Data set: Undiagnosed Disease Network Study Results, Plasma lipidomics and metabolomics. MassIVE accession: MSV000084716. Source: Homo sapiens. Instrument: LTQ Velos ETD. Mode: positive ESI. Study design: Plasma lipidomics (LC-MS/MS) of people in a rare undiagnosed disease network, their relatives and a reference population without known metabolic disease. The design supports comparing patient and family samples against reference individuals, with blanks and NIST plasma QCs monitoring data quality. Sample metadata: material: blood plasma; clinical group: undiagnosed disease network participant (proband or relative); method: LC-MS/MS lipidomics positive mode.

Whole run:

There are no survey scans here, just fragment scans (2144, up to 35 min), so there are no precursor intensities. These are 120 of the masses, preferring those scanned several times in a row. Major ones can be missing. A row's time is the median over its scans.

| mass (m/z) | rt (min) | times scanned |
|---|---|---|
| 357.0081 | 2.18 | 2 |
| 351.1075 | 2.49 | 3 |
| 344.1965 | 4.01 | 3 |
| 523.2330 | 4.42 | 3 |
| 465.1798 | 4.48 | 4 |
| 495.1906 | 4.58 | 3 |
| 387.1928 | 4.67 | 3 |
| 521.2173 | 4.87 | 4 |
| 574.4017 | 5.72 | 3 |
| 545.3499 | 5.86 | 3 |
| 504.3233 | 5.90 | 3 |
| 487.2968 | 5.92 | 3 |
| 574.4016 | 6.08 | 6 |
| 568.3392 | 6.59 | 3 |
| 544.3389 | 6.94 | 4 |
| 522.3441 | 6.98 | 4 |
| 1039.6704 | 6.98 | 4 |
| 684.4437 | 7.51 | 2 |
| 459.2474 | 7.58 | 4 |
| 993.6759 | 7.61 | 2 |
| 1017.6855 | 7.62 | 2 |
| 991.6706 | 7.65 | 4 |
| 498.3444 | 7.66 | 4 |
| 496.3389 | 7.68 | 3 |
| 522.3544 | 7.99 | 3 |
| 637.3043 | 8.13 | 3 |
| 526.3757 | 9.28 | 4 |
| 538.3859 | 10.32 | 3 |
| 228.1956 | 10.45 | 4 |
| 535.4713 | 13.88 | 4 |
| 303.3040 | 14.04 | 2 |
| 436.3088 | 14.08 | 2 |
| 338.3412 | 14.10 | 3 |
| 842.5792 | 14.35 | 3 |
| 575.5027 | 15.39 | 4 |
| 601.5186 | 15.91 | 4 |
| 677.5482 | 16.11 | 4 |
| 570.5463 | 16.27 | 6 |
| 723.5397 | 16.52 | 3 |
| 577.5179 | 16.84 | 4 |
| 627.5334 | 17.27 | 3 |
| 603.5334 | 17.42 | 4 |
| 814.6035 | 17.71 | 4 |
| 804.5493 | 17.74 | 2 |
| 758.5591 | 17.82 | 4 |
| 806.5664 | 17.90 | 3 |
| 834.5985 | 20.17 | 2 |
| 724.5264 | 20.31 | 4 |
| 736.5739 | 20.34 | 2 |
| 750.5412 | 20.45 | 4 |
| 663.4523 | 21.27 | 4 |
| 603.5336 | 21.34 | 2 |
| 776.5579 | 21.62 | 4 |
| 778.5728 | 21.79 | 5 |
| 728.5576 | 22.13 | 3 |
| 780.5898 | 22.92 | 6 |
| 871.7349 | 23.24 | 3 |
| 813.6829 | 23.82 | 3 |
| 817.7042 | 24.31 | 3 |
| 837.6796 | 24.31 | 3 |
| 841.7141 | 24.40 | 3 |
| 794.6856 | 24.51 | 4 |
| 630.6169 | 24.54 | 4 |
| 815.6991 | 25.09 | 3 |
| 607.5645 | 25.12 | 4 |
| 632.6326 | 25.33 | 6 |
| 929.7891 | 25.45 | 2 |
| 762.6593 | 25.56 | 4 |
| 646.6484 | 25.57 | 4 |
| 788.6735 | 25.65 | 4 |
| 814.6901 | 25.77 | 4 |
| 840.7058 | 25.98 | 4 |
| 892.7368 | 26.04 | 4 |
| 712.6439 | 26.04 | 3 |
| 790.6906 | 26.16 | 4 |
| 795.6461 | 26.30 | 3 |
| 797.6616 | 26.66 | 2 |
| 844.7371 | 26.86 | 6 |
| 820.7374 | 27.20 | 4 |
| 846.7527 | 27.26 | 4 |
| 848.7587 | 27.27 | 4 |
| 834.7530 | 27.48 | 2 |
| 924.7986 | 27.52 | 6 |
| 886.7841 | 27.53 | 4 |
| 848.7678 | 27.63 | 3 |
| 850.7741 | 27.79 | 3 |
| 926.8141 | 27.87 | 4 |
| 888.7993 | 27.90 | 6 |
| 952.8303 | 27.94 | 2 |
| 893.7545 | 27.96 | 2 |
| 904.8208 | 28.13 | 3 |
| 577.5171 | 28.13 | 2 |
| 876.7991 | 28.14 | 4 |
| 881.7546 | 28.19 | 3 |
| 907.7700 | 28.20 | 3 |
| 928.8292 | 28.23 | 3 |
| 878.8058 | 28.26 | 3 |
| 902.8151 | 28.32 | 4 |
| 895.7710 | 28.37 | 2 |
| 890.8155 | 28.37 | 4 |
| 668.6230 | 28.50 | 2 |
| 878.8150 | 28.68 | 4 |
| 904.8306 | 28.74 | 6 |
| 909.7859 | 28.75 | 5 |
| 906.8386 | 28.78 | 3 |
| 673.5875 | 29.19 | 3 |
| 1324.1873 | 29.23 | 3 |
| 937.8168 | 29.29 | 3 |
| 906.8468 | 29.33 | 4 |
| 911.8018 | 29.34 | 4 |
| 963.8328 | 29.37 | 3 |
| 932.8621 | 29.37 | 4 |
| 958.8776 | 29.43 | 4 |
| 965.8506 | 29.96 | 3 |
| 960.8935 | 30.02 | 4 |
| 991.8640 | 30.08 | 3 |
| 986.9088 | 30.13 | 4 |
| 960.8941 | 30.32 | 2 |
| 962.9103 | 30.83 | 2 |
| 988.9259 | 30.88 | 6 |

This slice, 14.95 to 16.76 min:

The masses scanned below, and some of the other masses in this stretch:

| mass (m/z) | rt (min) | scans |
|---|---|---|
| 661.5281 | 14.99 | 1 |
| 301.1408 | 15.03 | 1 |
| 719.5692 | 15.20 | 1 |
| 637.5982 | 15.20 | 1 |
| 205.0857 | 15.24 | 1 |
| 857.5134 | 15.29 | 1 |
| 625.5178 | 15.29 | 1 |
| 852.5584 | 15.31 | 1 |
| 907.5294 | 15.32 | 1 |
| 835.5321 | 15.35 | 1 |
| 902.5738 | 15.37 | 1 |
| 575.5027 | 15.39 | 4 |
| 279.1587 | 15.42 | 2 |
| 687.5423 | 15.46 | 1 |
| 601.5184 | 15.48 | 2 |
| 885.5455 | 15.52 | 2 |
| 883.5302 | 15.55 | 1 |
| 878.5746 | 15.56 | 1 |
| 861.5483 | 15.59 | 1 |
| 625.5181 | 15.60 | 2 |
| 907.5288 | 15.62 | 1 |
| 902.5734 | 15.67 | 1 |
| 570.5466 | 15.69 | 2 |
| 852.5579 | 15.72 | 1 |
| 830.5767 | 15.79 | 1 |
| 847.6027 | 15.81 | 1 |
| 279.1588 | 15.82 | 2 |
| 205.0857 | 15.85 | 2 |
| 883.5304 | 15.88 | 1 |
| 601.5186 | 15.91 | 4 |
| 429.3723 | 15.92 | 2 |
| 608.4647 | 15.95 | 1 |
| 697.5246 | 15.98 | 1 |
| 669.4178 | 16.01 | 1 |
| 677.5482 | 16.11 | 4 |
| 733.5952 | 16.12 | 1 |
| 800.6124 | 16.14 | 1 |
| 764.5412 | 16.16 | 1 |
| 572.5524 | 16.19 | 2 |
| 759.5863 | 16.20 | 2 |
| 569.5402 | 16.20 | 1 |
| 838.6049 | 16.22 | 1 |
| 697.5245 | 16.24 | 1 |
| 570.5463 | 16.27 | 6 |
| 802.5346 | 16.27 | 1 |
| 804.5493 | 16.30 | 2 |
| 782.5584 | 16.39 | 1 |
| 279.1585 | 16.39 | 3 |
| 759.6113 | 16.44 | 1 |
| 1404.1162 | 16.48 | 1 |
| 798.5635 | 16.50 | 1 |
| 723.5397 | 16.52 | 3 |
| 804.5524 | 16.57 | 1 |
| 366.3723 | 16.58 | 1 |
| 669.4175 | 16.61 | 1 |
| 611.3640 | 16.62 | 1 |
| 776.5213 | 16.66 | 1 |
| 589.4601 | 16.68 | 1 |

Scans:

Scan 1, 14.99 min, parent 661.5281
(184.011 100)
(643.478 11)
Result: Best ion formula, uncertain: C36H74N2O6P+. A better scan would help confirm this.

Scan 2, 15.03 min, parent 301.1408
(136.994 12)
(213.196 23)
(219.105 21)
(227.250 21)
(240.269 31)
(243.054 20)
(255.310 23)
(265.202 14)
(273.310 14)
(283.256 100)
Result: Best ion formula, uncertain: C16H22NaO4+. A better scan would help confirm this. Much of the strong signal is not assigned to this ion.

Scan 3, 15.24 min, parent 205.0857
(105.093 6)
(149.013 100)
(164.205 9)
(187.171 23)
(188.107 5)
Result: Best ion formula, uncertain: C12H13O3+. Much of the strong signal is not assigned to this ion.

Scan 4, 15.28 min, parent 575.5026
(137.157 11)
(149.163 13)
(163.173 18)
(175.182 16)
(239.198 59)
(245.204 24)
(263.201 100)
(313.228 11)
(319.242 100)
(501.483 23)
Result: Best ion formula, uncertain: C37H67O4+. A better scan would help confirm this.

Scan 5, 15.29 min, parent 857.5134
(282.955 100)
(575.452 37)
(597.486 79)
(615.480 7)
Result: The ion is C43H79NaO13P+. Likely class: Glycerophospholipids. A better scan would help confirm this.
Peak formulas, by exact mass:
- 615.480 C33H68NaO8+
- 575.452 C32H63O8+

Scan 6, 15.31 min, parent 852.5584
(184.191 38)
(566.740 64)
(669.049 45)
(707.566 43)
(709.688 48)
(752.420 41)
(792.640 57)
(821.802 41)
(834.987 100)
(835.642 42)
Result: Best ion formula, uncertain: C43H83NO13P+. This ion alone may not settle the call. Much of the strong signal is not assigned to this ion.

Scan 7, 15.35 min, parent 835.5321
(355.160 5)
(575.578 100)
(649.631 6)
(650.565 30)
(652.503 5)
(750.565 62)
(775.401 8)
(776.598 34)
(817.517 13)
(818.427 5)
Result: Best ion formula, uncertain: C43H80O13P+. A better scan would help confirm this.

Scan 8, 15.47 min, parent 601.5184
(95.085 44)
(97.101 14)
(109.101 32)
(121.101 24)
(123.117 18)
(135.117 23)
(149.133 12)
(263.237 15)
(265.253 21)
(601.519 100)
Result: Ion C39H69O4+, likely [M+H-H2O]+ of C39H70O5; structure open.
Peak formulas, by exact mass:
- 601.519 C39H69O4+ precursor
- 265.253 C18H33O+
- 263.237 C18H31O+
- 149.133 C11H17+
- 135.117 C10H15+
- 123.117 C9H15+
- 121.101 C9H13+
- 109.101 C8H13+
- 97.101 C7H13+
- 95.085 C7H11+

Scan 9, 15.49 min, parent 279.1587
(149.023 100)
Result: Ion C16H23O4+, likely [M+H]+ of C16H22O4; structure open. Likely class: Benzene and substituted derivatives.
Possible structures for C16H22O4 [M+H]+ (probability):
- Diisobutyl phthalate, CC(C)COC(=O)c1ccccc1C(=O)OCC(C)C, p=0.29
- Dibutyl phthalate, CCCCOC(=O)c1ccccc1C(=O)OCCCC, p=0.08
- Octyl hydrogen phthalate, CCCCCCCCOC(=O)c1ccccc1C(=O)O, p=0.06
- MEHP, CCCCC(CC)COC(=O)c1ccccc1C(=O)O, p=0.06
- other, p=0.51
Peak formulas, by exact mass:
- 149.023 C8H5O3+

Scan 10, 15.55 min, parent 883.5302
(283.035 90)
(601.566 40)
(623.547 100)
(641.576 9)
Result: Best ion formula, uncertain: C47H80O13P+. A better scan would help confirm this.

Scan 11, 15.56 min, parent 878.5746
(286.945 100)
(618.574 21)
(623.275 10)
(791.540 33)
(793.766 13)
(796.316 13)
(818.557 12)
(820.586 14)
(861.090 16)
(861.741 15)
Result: Best ion formula, uncertain: C45H85NO13P+.
Peak formulas, by exact mass:
- 818.557 C43H81NO11P+ loss of C2H4O2

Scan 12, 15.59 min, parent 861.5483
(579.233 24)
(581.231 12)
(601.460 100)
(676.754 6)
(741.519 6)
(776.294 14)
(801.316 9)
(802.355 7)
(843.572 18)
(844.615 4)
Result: Probably PI 36:3, C45H81O13P, as [M+H]+. A better scan would help confirm this.
Peak formulas, by exact mass:
- 601.460 C34H66O6P+

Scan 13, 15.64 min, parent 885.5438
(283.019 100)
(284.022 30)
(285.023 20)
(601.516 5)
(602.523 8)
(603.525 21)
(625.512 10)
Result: Best ion formula, uncertain: C47H82O13P+.

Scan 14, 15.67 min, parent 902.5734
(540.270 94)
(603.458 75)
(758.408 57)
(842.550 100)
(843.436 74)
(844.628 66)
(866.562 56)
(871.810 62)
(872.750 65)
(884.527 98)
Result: Best ion formula, uncertain: C47H85NO13P+.

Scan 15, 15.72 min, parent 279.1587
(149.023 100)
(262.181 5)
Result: Ion C16H23O4+, likely [M+H]+ of C16H22O4; structure open. Likely class: Benzene and substituted derivatives.
Possible structures for C16H22O4 [M+H]+ (probability):
- Diisobutyl phthalate, CC(C)COC(=O)c1ccccc1C(=O)OCC(C)C, p=0.29
- Dibutyl phthalate, CCCCOC(=O)c1ccccc1C(=O)OCCCC, p=0.08
- Octyl hydrogen phthalate, CCCCCCCCOC(=O)c1ccccc1C(=O)O, p=0.06
- other, p=0.57
Peak formulas, by exact mass:
- 149.023 C8H5O3+

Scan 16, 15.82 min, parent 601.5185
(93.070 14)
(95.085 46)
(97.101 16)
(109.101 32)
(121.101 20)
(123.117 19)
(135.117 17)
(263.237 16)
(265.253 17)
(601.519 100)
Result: Ion C39H69O4+, likely [M+H-H2O]+ of C39H70O5; structure open.
Peak formulas, by exact mass:
- 601.519 C39H69O4+ precursor
- 265.253 C18H33O+
- 263.237 C18H31O+
- 135.117 C10H15+
- 123.117 C9H15+
- 121.101 C9H13+
- 109.101 C8H13+
- 97.101 C7H13+
- 95.085 C7H11+
- 93.070 C7H9+

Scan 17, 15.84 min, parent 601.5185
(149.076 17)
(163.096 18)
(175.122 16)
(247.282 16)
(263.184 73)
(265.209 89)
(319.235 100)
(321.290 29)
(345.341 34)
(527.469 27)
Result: Best ion formula, uncertain: C39H69O4+. A better scan would help confirm this. Much of the strong signal is not assigned to this ion.

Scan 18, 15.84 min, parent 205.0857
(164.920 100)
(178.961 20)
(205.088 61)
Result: Likely inorganic or metal-containing ion.

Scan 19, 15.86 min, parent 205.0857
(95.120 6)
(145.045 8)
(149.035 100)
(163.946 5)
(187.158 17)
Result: Best ion formula, uncertain: C12H13O3+. Much of the strong signal is not assigned to this ion.

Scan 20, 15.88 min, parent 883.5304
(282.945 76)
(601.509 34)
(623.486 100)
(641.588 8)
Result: Ion C45H81NaO13P+, likely [M+Na]+ of C45H81O13P; structure open. A better scan would help confirm this.
Peak formulas, by exact mass:
- 641.588 C43H77O3+
- 282.945 C4H5NaO11P+

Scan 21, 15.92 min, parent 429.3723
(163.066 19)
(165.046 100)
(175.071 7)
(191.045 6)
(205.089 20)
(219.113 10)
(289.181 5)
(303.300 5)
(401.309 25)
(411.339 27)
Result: The ion is C29H49O2+. A better scan would help confirm this. Much of the strong signal is not assigned to this ion.

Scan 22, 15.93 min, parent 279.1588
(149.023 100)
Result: Tentatively Dibutyl phthalate, CCCCOC(=O)c1ccccc1C(=O)OCCCC or a related isomer (C16H22O4, [M+H]+). Likely class: Benzene and substituted derivatives.
Possible structures for C16H22O4 [M+H]+ (probability):
- Dibutyl phthalate, CCCCOC(=O)c1ccccc1C(=O)OCCCC, p=0.38
- Octyl hydrogen phthalate, CCCCCCCCOC(=O)c1ccccc1C(=O)O, p=0.08
- Diisobutyl phthalate, CC(C)COC(=O)c1ccccc1C(=O)OCC(C)C, p=0.07
- Butyl isobutyl phthalate, CCCCOC(=O)c1ccccc1C(=O)OCC(C)C, p=0.04
- 2-Methyl butyl propyl phthalate, CCCOC(=O)c1ccccc1C(=O)OCC(C)CC, p=0.03
- other, p=0.40
Peak formulas, by exact mass:
- 149.023 C8H5O3+

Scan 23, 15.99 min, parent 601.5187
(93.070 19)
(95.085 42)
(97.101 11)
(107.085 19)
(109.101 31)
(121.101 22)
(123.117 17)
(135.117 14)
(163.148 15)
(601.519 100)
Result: Ion C39H69O4+, likely [M+H-H2O]+ of C39H70O5; structure open.
Peak formulas, by exact mass:
- 601.519 C39H69O4+ precursor
- 163.148 C12H19+
- 135.117 C10H15+
- 123.117 C9H15+
- 121.101 C9H13+
- 109.101 C8H13+
- 107.085 C8H11+
- 97.101 C7H13+
- 95.085 C7H11+
- 93.070 C7H9+

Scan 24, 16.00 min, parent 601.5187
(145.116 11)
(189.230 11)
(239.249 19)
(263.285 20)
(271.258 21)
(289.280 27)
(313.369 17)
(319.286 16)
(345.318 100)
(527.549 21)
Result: Best ion formula, uncertain: C39H69O4+.

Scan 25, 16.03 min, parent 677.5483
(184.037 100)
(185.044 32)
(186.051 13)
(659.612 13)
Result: Best ion formula, uncertain: C37H76N2O6P+. The selected precursor is its M+2 isotope peak.

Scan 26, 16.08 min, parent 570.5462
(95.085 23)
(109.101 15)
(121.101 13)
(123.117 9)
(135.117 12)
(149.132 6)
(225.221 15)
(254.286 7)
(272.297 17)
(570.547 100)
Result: Low-mass fragments fit 149.132 C11H17+, 135.117 C10H15+, 123.117 C9H15+, 121.101 C9H13+, 109.101 C8H13+, 95.085 C7H11+.

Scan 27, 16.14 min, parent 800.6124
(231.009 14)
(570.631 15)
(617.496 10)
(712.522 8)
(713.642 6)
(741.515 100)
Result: Best ion formula, uncertain: C45H87NO8P+. A better scan would help confirm this. Much of the strong signal is not assigned to this ion.

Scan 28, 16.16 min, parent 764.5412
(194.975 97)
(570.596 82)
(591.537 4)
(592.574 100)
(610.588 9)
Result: Best ion formula, uncertain: C40H79NO10P+. A better scan would help confirm this.

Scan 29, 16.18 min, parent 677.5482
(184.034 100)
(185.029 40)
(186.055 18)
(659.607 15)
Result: Best ion formula, uncertain: C37H76N2O6P+. The selected precursor is its M+2 isotope peak.

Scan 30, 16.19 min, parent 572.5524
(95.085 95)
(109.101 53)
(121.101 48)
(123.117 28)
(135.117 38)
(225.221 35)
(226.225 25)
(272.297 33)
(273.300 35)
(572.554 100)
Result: Low-mass fragments fit 135.117 C10H15+, 123.117 C9H15+, 121.101 C9H13+, 109.101 C8H13+, 95.085 C7H11+.

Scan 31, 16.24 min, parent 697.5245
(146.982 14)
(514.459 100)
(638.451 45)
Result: [M+Na]+ of SM 32:1;O2, C37H75N2O6P.
Peak formulas, by exact mass:
- 638.451 C34H66NNaO6P+ loss of C3H9N
- 514.459 C32H61NNaO2+
- 146.982 C2H5NaO4P+

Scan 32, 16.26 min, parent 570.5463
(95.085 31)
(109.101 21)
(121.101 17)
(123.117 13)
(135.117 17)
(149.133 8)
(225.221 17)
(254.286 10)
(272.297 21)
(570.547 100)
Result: Low-mass fragments fit 149.133 C11H17+, 135.117 C10H15+, 123.117 C9H15+, 121.101 C9H13+, 109.101 C8H13+, 95.085 C7H11+.

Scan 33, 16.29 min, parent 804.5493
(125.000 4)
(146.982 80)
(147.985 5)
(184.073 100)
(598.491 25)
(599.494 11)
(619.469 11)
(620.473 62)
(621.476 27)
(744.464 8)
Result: Ion C46H79NO8P+, likely [M+H]+ of C46H78NO8P; structure open.
Peak formulas, by exact mass:
- 619.469 C34H68O7P+
- 184.073 C5H15NO4P+
- 125.000 C2H6O4P+

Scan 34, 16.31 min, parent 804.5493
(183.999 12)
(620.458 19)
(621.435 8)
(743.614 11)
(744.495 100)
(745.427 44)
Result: Best ion formula, uncertain: C44H80NNaO8P+.
Peak formulas, by exact mass:
- 744.495 C41H72NNaO7P+ loss of C3H8O
- 183.999 CH8NNaO6P+

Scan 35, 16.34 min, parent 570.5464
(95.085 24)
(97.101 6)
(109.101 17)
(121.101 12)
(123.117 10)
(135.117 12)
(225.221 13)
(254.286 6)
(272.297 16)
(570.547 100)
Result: Low-mass fragments fit 135.117 C10H15+, 123.117 C9H15+, 121.101 C9H13+, 109.101 C8H13+, 97.101 C7H13+, 95.085 C7H11+.

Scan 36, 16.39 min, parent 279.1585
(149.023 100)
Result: Ion C16H23O4+, likely [M+H]+ of C16H22O4; structure open. Likely class: Benzene and substituted derivatives.
Possible structures for C16H22O4 [M+H]+ (probability):
- Diisobutyl phthalate, CC(C)COC(=O)c1ccccc1C(=O)OCC(C)C, p=0.29
- Dibutyl phthalate, CCCCOC(=O)c1ccccc1C(=O)OCCCC, p=0.08
- Octyl hydrogen phthalate, CCCCCCCCOC(=O)c1ccccc1C(=O)O, p=0.06
- other, p=0.57
Peak formulas, by exact mass:
- 149.023 C8H5O3+

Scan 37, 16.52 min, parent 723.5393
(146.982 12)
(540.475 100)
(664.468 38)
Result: A weak lead: SM 34:2;O2, C39H77N2O6P, [M+Na]+.
Peak formulas, by exact mass:
- 664.468 C36H68NNaO6P+ loss of C3H9N
- 146.982 C2H5NaO4P+

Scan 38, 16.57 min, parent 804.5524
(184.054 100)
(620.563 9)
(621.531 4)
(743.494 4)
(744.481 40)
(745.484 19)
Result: Best ion formula, uncertain: C46H79NO8P+. A better scan would help confirm this.

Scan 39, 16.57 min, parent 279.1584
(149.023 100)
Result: Ion C16H23O4+, likely [M+H]+ of C16H22O4; structure open. Likely class: Benzene and substituted derivatives.
Peak formulas, by exact mass:
- 149.023 C8H5O3+

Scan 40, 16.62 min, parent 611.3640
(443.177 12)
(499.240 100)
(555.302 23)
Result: Best ion formula, uncertain: C40H52O3P+. Likely class: Benzene and substituted derivatives.
Possible structures for C40H51O3P [M+H]+ (probability):
- CC(C)(C)c1ccc(OP(Oc2ccc(-c3ccccc3)cc2)Oc2ccc(C(C)(C)C)cc2C(C)(C)C)c(C(C)(C)C)c1 (in silico), p=0.10
- other, p=0.90
Peak formulas, by exact mass:
- 555.302 C36H44O3P+ loss of C4H8
- 499.240 C32H36O3P+
- 443.177 C28H28O3P+

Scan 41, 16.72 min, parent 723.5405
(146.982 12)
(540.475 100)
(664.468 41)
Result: A weak lead: SM 34:2;O2, C39H77N2O6P, [M+Na]+.
Peak formulas, by exact mass:
- 664.468 C36H68NNaO6P+ loss of C3H9N
- 146.982 C2H5NaO4P+

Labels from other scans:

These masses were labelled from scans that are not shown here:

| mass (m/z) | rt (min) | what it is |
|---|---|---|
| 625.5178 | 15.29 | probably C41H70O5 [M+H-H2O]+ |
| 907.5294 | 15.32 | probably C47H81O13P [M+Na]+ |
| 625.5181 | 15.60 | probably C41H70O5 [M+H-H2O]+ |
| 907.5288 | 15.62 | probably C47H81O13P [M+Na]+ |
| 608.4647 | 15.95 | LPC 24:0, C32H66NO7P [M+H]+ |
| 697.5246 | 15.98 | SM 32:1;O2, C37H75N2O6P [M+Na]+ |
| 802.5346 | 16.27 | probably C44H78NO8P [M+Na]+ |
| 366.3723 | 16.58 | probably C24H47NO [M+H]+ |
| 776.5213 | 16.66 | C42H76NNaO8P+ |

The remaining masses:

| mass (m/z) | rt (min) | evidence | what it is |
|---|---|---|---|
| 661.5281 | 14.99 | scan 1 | tentatively C36H74N2O6P+ |
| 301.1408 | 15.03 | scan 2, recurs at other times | tentatively C16H22NaO4+ (the spectrum may be mixed) (perhaps background, or a peak's tail) |
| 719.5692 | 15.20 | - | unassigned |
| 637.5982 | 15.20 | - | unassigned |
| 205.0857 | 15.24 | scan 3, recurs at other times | tentatively C12H13O3+ (the spectrum may be mixed) (perhaps background, or a peak's tail) |
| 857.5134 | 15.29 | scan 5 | probably C43H79NaO13P+ |
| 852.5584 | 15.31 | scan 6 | tentatively C43H83NO13P+ (the spectrum may be mixed) |
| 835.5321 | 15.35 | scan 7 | tentatively C43H80O13P+ |
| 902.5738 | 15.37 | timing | probably [M+NH4]+ of the molecule that gives 907.5294 (C47H81O13P) |
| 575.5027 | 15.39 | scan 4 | tentatively C37H67O4+ |
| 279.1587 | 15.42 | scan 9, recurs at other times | probably C16H22O4 [M+H]+ (perhaps background, or a peak's tail) |
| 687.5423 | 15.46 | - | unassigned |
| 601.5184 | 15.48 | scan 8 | probably C39H70O5 [M+H-H2O]+ |
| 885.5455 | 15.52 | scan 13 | tentatively C47H82O13P+ |
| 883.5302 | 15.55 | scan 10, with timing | tentatively C47H80O13P+, though it may just be [M+Na]+ of the molecule that gives 861.5483 (likely PI 36:3) |
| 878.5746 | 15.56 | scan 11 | tentatively C45H85NO13P+ |
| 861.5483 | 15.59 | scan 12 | likely PI 36:3, C45H81O13P [M+H]+ |
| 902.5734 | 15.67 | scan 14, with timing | probably [M+NH4]+ of the molecule that gives 907.5288 (C47H81O13P) |
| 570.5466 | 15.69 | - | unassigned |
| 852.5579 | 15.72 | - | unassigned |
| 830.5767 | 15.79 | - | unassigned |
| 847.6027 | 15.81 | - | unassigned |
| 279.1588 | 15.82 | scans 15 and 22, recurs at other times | tentatively Dibutyl phthalate or an isomer, C16H22O4 [M+H]+, usually a lab contaminant (perhaps background, or a peak's tail) |
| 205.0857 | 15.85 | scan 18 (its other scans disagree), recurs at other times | probably an inorganic or metal-containing ion (perhaps background, or a peak's tail) |
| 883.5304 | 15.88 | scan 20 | probably C45H81O13P [M+Na]+ |
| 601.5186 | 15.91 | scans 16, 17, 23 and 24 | probably C39H70O5 [M+H-H2O]+ |
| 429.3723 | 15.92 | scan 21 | probably C29H49O2+ (the spectrum may be mixed) |
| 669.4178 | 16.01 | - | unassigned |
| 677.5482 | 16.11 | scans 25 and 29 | perhaps an isotope peak of C37H76N2O6P+ |
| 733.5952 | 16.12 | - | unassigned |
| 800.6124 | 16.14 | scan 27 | tentatively C45H87NO8P+ (the spectrum may be mixed) |
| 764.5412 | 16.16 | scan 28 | tentatively C40H79NO10P+ |
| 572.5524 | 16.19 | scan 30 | unassigned |
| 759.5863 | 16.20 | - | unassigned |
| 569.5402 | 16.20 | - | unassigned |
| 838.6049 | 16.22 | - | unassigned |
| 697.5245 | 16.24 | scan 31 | SM 32:1;O2, C37H75N2O6P [M+Na]+ |
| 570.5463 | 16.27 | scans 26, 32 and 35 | unassigned |
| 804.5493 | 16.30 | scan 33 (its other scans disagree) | probably C46H78NO8P [M+H]+ |
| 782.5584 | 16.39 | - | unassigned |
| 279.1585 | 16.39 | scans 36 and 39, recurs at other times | probably C16H22O4 [M+H]+ (perhaps background, or a peak's tail) |
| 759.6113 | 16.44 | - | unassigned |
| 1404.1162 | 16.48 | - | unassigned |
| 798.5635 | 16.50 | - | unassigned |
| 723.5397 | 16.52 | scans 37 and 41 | tentatively SM 34:2;O2, C39H77N2O6P [M+Na]+ |
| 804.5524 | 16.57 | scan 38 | tentatively C46H79NO8P+ |
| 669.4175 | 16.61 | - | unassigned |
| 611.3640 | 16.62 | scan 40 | tentatively C40H52O3P+ |
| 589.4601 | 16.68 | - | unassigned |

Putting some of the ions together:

- At 15.32 min, 2 masses probably come from one molecule, C47H81O13P: 907.5294 [M+Na]+ and 902.5738 [M+NH4]+.
- At 15.62 min, 2 masses probably come from one molecule, C47H81O13P: 907.5288 [M+Na]+ and 902.5734 [M+NH4]+.